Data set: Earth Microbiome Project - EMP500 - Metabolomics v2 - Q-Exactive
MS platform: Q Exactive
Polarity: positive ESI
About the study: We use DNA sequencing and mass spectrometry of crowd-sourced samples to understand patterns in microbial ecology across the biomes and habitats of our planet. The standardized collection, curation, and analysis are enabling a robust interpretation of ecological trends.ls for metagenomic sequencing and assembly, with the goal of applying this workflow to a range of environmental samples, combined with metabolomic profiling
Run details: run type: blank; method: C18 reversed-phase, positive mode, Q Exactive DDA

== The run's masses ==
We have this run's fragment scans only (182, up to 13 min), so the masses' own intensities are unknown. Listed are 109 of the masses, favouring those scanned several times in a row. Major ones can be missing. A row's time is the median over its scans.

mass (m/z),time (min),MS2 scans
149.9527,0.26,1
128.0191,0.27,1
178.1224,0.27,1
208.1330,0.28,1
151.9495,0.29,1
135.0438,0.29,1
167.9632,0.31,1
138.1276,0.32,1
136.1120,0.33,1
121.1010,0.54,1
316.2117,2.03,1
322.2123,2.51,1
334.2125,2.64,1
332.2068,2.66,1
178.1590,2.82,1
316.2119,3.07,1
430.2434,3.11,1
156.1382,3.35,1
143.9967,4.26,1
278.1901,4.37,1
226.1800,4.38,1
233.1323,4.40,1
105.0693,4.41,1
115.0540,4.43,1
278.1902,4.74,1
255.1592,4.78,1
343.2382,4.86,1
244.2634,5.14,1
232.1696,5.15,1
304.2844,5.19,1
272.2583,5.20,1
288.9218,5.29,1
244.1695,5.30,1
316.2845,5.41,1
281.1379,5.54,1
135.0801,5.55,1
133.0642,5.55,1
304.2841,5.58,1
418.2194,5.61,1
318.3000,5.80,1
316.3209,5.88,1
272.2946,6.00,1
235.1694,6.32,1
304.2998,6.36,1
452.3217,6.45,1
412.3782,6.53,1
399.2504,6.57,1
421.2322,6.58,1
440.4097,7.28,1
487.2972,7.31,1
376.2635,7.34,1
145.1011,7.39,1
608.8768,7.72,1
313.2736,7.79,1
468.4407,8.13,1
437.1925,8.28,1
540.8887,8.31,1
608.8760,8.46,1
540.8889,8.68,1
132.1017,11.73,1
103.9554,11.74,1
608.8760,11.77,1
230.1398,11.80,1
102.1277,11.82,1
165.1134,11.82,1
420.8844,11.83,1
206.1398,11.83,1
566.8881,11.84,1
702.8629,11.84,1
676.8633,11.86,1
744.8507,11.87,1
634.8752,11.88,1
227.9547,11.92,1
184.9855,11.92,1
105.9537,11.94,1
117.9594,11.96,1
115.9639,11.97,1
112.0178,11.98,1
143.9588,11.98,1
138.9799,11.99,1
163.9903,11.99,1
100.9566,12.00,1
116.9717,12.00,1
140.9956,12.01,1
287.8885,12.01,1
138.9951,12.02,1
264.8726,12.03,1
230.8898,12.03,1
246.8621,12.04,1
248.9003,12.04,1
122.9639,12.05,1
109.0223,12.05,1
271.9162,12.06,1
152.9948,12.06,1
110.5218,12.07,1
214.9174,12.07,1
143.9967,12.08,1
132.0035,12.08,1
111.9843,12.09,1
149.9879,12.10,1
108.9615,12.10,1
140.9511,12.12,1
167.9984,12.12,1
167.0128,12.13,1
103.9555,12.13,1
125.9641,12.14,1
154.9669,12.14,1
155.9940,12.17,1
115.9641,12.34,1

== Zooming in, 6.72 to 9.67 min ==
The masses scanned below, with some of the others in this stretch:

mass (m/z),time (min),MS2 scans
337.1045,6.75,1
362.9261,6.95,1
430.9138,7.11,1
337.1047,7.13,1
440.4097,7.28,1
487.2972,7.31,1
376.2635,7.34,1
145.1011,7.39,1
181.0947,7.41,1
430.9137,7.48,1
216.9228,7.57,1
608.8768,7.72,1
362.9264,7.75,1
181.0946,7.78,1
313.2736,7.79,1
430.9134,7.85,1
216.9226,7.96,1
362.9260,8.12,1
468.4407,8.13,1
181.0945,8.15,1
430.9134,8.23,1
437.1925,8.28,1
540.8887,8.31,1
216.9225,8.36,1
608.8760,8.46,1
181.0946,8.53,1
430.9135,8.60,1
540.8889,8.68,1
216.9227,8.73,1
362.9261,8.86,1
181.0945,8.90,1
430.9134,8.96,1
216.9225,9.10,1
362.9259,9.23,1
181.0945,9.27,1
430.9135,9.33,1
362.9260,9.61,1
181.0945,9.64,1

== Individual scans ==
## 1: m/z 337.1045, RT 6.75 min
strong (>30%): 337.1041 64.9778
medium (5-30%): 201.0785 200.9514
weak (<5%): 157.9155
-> Ion formula probably C18H18NaO5+. A better scan would help confirm this.

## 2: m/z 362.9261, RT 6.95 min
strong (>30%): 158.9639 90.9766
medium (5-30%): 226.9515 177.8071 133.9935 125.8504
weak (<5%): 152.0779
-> Reads as salt cluster ion.

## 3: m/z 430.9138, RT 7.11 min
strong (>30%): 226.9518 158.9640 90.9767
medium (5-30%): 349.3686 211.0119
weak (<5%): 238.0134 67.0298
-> Reads as salt cluster ion.

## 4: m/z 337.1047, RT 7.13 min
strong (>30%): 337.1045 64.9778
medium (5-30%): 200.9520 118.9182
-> Ion formula probably C18H18NaO5+. A better scan would help confirm this.

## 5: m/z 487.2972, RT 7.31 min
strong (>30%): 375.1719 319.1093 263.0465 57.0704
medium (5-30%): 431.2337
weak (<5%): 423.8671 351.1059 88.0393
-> [M+H]+ of C29H43O4P; best candidate, uncertain: CC(C)(C)c1cc2c(c(C(C)(C)C)c1)OP(=O)(O)Oc1c(cc(C(C)(C)C)cc1C(C)(C)C)C2. Class: Organic phosphoric acids and derivatives.
Structure candidates for C29H43O4P [M+H]+, most likely first:
  CC(C)(C)c1cc2c(c(C(C)(C)C)c1)OP(=O)(O)Oc1c(cc(C(C)(C)C)cc1C(C)(C)C)C2 0.53
  CC(C)(C)c1ccc2c(C(C)(C)C)c1Cc1c(C(C)(C)C)ccc(c1C(C)(C)C)OP(=O)(O)O2 0.04
  COP1(=O)Oc2c(cc(C(C)(C)C)cc2C(C)(C)C)-c2cc(C(C)(C)C)cc(C(C)(C)C)c2O1 0.04
  CC(C)(C)c1cc2c(c(C(C)(C)C)c1)Cc1c(cc(C(C)(C)C)cc1C(C)(C)C)OP(=O)(O)O2 0.04
  none of these 0.35
Peak assignments:
  431.2337: C25H36O4P+ (C4H8 lost)
  375.1719: C21H28O4P+ (C8H16 lost)
  319.1093: C17H20O4P+ (C12H24 lost)
  263.0465: C13H12O4P+
  57.0704: C4H9+

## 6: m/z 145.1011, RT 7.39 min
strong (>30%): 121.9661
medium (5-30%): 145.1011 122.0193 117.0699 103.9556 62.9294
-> Ion formula C11H13+; adduct and structure open. A better scan would help confirm this. Some main peaks are unassigned, so the spectrum may be mixed.

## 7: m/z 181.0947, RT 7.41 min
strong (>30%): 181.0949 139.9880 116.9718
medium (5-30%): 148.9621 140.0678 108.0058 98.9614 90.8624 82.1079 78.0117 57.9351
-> Ion formula probably C7H14N2NaO2+. Some main peaks are unassigned, so the spectrum may be mixed.

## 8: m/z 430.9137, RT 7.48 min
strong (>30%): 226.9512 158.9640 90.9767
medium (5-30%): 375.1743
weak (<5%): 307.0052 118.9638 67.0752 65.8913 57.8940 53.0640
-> Reads as salt cluster ion.

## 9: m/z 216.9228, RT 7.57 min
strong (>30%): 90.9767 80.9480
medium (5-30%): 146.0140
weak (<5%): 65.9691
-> Reads as inorganic or metal-containing ion.

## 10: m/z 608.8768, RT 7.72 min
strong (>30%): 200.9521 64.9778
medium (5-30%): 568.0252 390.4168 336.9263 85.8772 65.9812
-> Reads as inorganic or metal-containing ion.

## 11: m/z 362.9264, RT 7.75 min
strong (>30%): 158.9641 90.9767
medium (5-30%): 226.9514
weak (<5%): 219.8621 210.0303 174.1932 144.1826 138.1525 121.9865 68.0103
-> Reads as salt cluster ion.

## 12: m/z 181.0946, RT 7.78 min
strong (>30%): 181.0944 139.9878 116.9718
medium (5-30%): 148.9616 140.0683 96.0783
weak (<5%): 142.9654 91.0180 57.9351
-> Ion formula probably C7H14N2NaO2+. Some main peaks are unassigned, so the spectrum may be mixed.

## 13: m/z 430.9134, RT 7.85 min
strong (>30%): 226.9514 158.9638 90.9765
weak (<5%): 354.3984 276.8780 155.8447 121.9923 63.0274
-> Reads as salt cluster ion.

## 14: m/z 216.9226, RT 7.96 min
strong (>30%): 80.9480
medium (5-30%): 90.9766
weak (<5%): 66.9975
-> Likely salt cluster ion: C2O2ClF3Na3+. A better scan would help confirm this.

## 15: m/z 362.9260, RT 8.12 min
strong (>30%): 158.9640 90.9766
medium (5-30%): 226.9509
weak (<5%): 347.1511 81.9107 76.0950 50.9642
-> Reads as salt cluster ion.

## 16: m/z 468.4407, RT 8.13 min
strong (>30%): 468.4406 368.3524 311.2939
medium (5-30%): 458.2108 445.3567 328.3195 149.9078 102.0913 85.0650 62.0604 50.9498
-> Likely CCCCCCCCCCCCCCCCCC(=O)OCCN1C(C)(C)CC(O)CC1(C)C or a close isomer (C29H57NO3, [M+H]+).
Peak assignments:
  468.4406: C29H58NO3+ precursor
  368.3524: C23H46NO2+ (C6H12O lost)
  311.2939: C20H39O2+ (C9H19NO lost)
  102.0913: C5H12NO+
  85.0650: C5H9O+
  62.0604: C2H8NO+

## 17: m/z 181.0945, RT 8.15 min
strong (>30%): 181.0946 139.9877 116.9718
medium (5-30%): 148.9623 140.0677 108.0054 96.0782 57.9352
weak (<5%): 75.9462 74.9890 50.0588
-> Ion formula probably C7H14N2NaO2+. Some main peaks are unassigned, so the spectrum may be mixed.

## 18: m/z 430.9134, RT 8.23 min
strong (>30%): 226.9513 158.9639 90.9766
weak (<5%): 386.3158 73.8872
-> Reads as salt cluster ion.

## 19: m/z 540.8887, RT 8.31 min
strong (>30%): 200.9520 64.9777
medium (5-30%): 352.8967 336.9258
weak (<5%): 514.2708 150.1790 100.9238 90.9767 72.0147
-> Reads as inorganic or metal-containing ion.

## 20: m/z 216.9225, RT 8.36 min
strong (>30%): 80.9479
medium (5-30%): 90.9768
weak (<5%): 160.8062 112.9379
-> Reads as inorganic or metal-containing ion.

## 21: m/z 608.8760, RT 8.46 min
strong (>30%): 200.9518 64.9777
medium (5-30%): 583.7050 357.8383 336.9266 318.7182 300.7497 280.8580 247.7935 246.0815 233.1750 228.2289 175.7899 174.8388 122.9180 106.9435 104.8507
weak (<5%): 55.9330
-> Reads as inorganic or metal-containing ion.

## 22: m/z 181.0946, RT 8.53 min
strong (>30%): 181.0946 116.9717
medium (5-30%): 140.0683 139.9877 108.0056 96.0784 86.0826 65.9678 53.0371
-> Ion formula probably C7H14N2NaO2+.

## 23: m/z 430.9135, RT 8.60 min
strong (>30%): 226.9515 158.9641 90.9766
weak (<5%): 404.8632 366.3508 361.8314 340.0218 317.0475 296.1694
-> Reads as salt cluster ion.

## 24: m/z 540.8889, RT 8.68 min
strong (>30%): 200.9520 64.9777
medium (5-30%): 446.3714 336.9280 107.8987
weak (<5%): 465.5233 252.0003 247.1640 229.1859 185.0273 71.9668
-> Reads as inorganic or metal-containing ion.

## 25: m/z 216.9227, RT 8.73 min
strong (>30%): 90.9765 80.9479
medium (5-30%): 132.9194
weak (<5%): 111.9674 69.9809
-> Reads as inorganic or metal-containing ion.

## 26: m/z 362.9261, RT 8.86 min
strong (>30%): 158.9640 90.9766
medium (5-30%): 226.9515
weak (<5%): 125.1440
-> Reads as salt cluster ion.

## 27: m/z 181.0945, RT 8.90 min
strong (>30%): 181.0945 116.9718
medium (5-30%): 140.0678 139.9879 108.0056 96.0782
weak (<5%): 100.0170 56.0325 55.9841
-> Ion formula probably C7H14N2NaO2+.

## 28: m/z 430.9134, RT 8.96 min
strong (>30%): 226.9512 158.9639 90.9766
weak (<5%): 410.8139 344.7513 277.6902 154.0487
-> Reads as salt cluster ion.

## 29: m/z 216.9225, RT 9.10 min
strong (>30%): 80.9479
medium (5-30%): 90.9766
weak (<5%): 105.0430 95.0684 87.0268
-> Reads as inorganic or metal-containing ion.

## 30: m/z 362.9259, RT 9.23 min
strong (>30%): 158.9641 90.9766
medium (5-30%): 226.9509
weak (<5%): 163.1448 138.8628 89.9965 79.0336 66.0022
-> Reads as salt cluster ion.

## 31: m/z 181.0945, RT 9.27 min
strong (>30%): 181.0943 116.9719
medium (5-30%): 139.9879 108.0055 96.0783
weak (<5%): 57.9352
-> Ion formula probably C7H14N2NaO2+.

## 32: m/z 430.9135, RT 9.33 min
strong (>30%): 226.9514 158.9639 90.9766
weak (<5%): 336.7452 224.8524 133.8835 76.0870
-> Reads as salt cluster ion.

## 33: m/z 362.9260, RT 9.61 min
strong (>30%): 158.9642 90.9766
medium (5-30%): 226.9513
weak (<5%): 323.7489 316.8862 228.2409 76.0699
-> Reads as salt cluster ion.

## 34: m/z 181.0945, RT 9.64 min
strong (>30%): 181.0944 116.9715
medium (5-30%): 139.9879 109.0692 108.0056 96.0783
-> Ion formula probably C7H14N2NaO2+.

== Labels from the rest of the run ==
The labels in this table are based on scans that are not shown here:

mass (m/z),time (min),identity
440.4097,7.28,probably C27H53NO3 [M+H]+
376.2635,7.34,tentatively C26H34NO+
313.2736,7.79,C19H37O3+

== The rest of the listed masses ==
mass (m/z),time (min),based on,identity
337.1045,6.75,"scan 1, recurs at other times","tentatively C18H18NaO5+ (perhaps background, or a peak's tail)"
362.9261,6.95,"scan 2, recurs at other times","probably a salt cluster ion (perhaps background, or a peak's tail)"
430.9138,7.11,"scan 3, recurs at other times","probably a salt cluster ion (perhaps background, or a peak's tail)"
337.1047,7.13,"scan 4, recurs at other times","tentatively C18H18NaO5+ (perhaps background, or a peak's tail)"
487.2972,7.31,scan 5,"tentatively CC(C)(C)c1cc2c(c(C(C)(C)C)c1)OP(=O)(O)Oc1c(cc(C(C)(C)C)cc1C(C)(C)C)C2, C29H43O4P [M+H]+, usually a lab contaminant"
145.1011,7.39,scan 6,probably C11H13+ (the spectrum may be mixed)
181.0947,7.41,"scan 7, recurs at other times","tentatively C7H14N2NaO2+ (the spectrum may be mixed) (perhaps background, or a peak's tail)"
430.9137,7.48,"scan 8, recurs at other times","probably a salt cluster ion (perhaps background, or a peak's tail)"
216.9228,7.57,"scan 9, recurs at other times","probably an inorganic or metal-containing ion (perhaps background, or a peak's tail)"
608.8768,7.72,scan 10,probably an inorganic or metal-containing ion
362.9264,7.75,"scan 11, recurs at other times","probably a salt cluster ion (perhaps background, or a peak's tail)"
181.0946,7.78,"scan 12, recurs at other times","tentatively C7H14N2NaO2+ (the spectrum may be mixed) (perhaps background, or a peak's tail)"
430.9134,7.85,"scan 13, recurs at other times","probably a salt cluster ion (perhaps background, or a peak's tail)"
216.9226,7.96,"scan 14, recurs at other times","probably a salt cluster ion (perhaps background, or a peak's tail)"
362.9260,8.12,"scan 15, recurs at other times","probably a salt cluster ion (perhaps background, or a peak's tail)"
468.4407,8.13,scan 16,"likely CCCCCCCCCCCCCCCCCC(=O)OCCN1C(C)(C)CC(O)CC1(C)C or an isomer, C29H57NO3 [M+H]+, usually a lab contaminant"
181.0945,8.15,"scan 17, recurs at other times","tentatively C7H14N2NaO2+ (the spectrum may be mixed) (perhaps background, or a peak's tail)"
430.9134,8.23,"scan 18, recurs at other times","probably a salt cluster ion (perhaps background, or a peak's tail)"
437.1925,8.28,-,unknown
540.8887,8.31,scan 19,probably an inorganic or metal-containing ion
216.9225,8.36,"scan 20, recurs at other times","probably an inorganic or metal-containing ion (perhaps background, or a peak's tail)"
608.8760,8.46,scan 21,probably an inorganic or metal-containing ion
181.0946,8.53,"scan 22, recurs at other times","tentatively C7H14N2NaO2+ (perhaps background, or a peak's tail)"
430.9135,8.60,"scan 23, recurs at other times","probably a salt cluster ion (perhaps background, or a peak's tail)"
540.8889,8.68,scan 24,probably an inorganic or metal-containing ion
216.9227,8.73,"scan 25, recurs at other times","probably an inorganic or metal-containing ion (perhaps background, or a peak's tail)"
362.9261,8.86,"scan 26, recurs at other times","probably a salt cluster ion (perhaps background, or a peak's tail)"
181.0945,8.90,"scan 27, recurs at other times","tentatively C7H14N2NaO2+ (perhaps background, or a peak's tail)"
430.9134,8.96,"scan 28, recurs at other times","probably a salt cluster ion (perhaps background, or a peak's tail)"
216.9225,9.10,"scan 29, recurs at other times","probably an inorganic or metal-containing ion (perhaps background, or a peak's tail)"
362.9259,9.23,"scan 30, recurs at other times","probably a salt cluster ion (perhaps background, or a peak's tail)"
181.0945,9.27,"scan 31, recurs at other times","tentatively C7H14N2NaO2+ (perhaps background, or a peak's tail)"
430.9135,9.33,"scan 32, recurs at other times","probably a salt cluster ion (perhaps background, or a peak's tail)"
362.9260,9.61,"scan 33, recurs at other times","probably a salt cluster ion (perhaps background, or a peak's tail)"
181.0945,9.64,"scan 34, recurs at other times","tentatively C7H14N2NaO2+ (perhaps background, or a peak's tail)"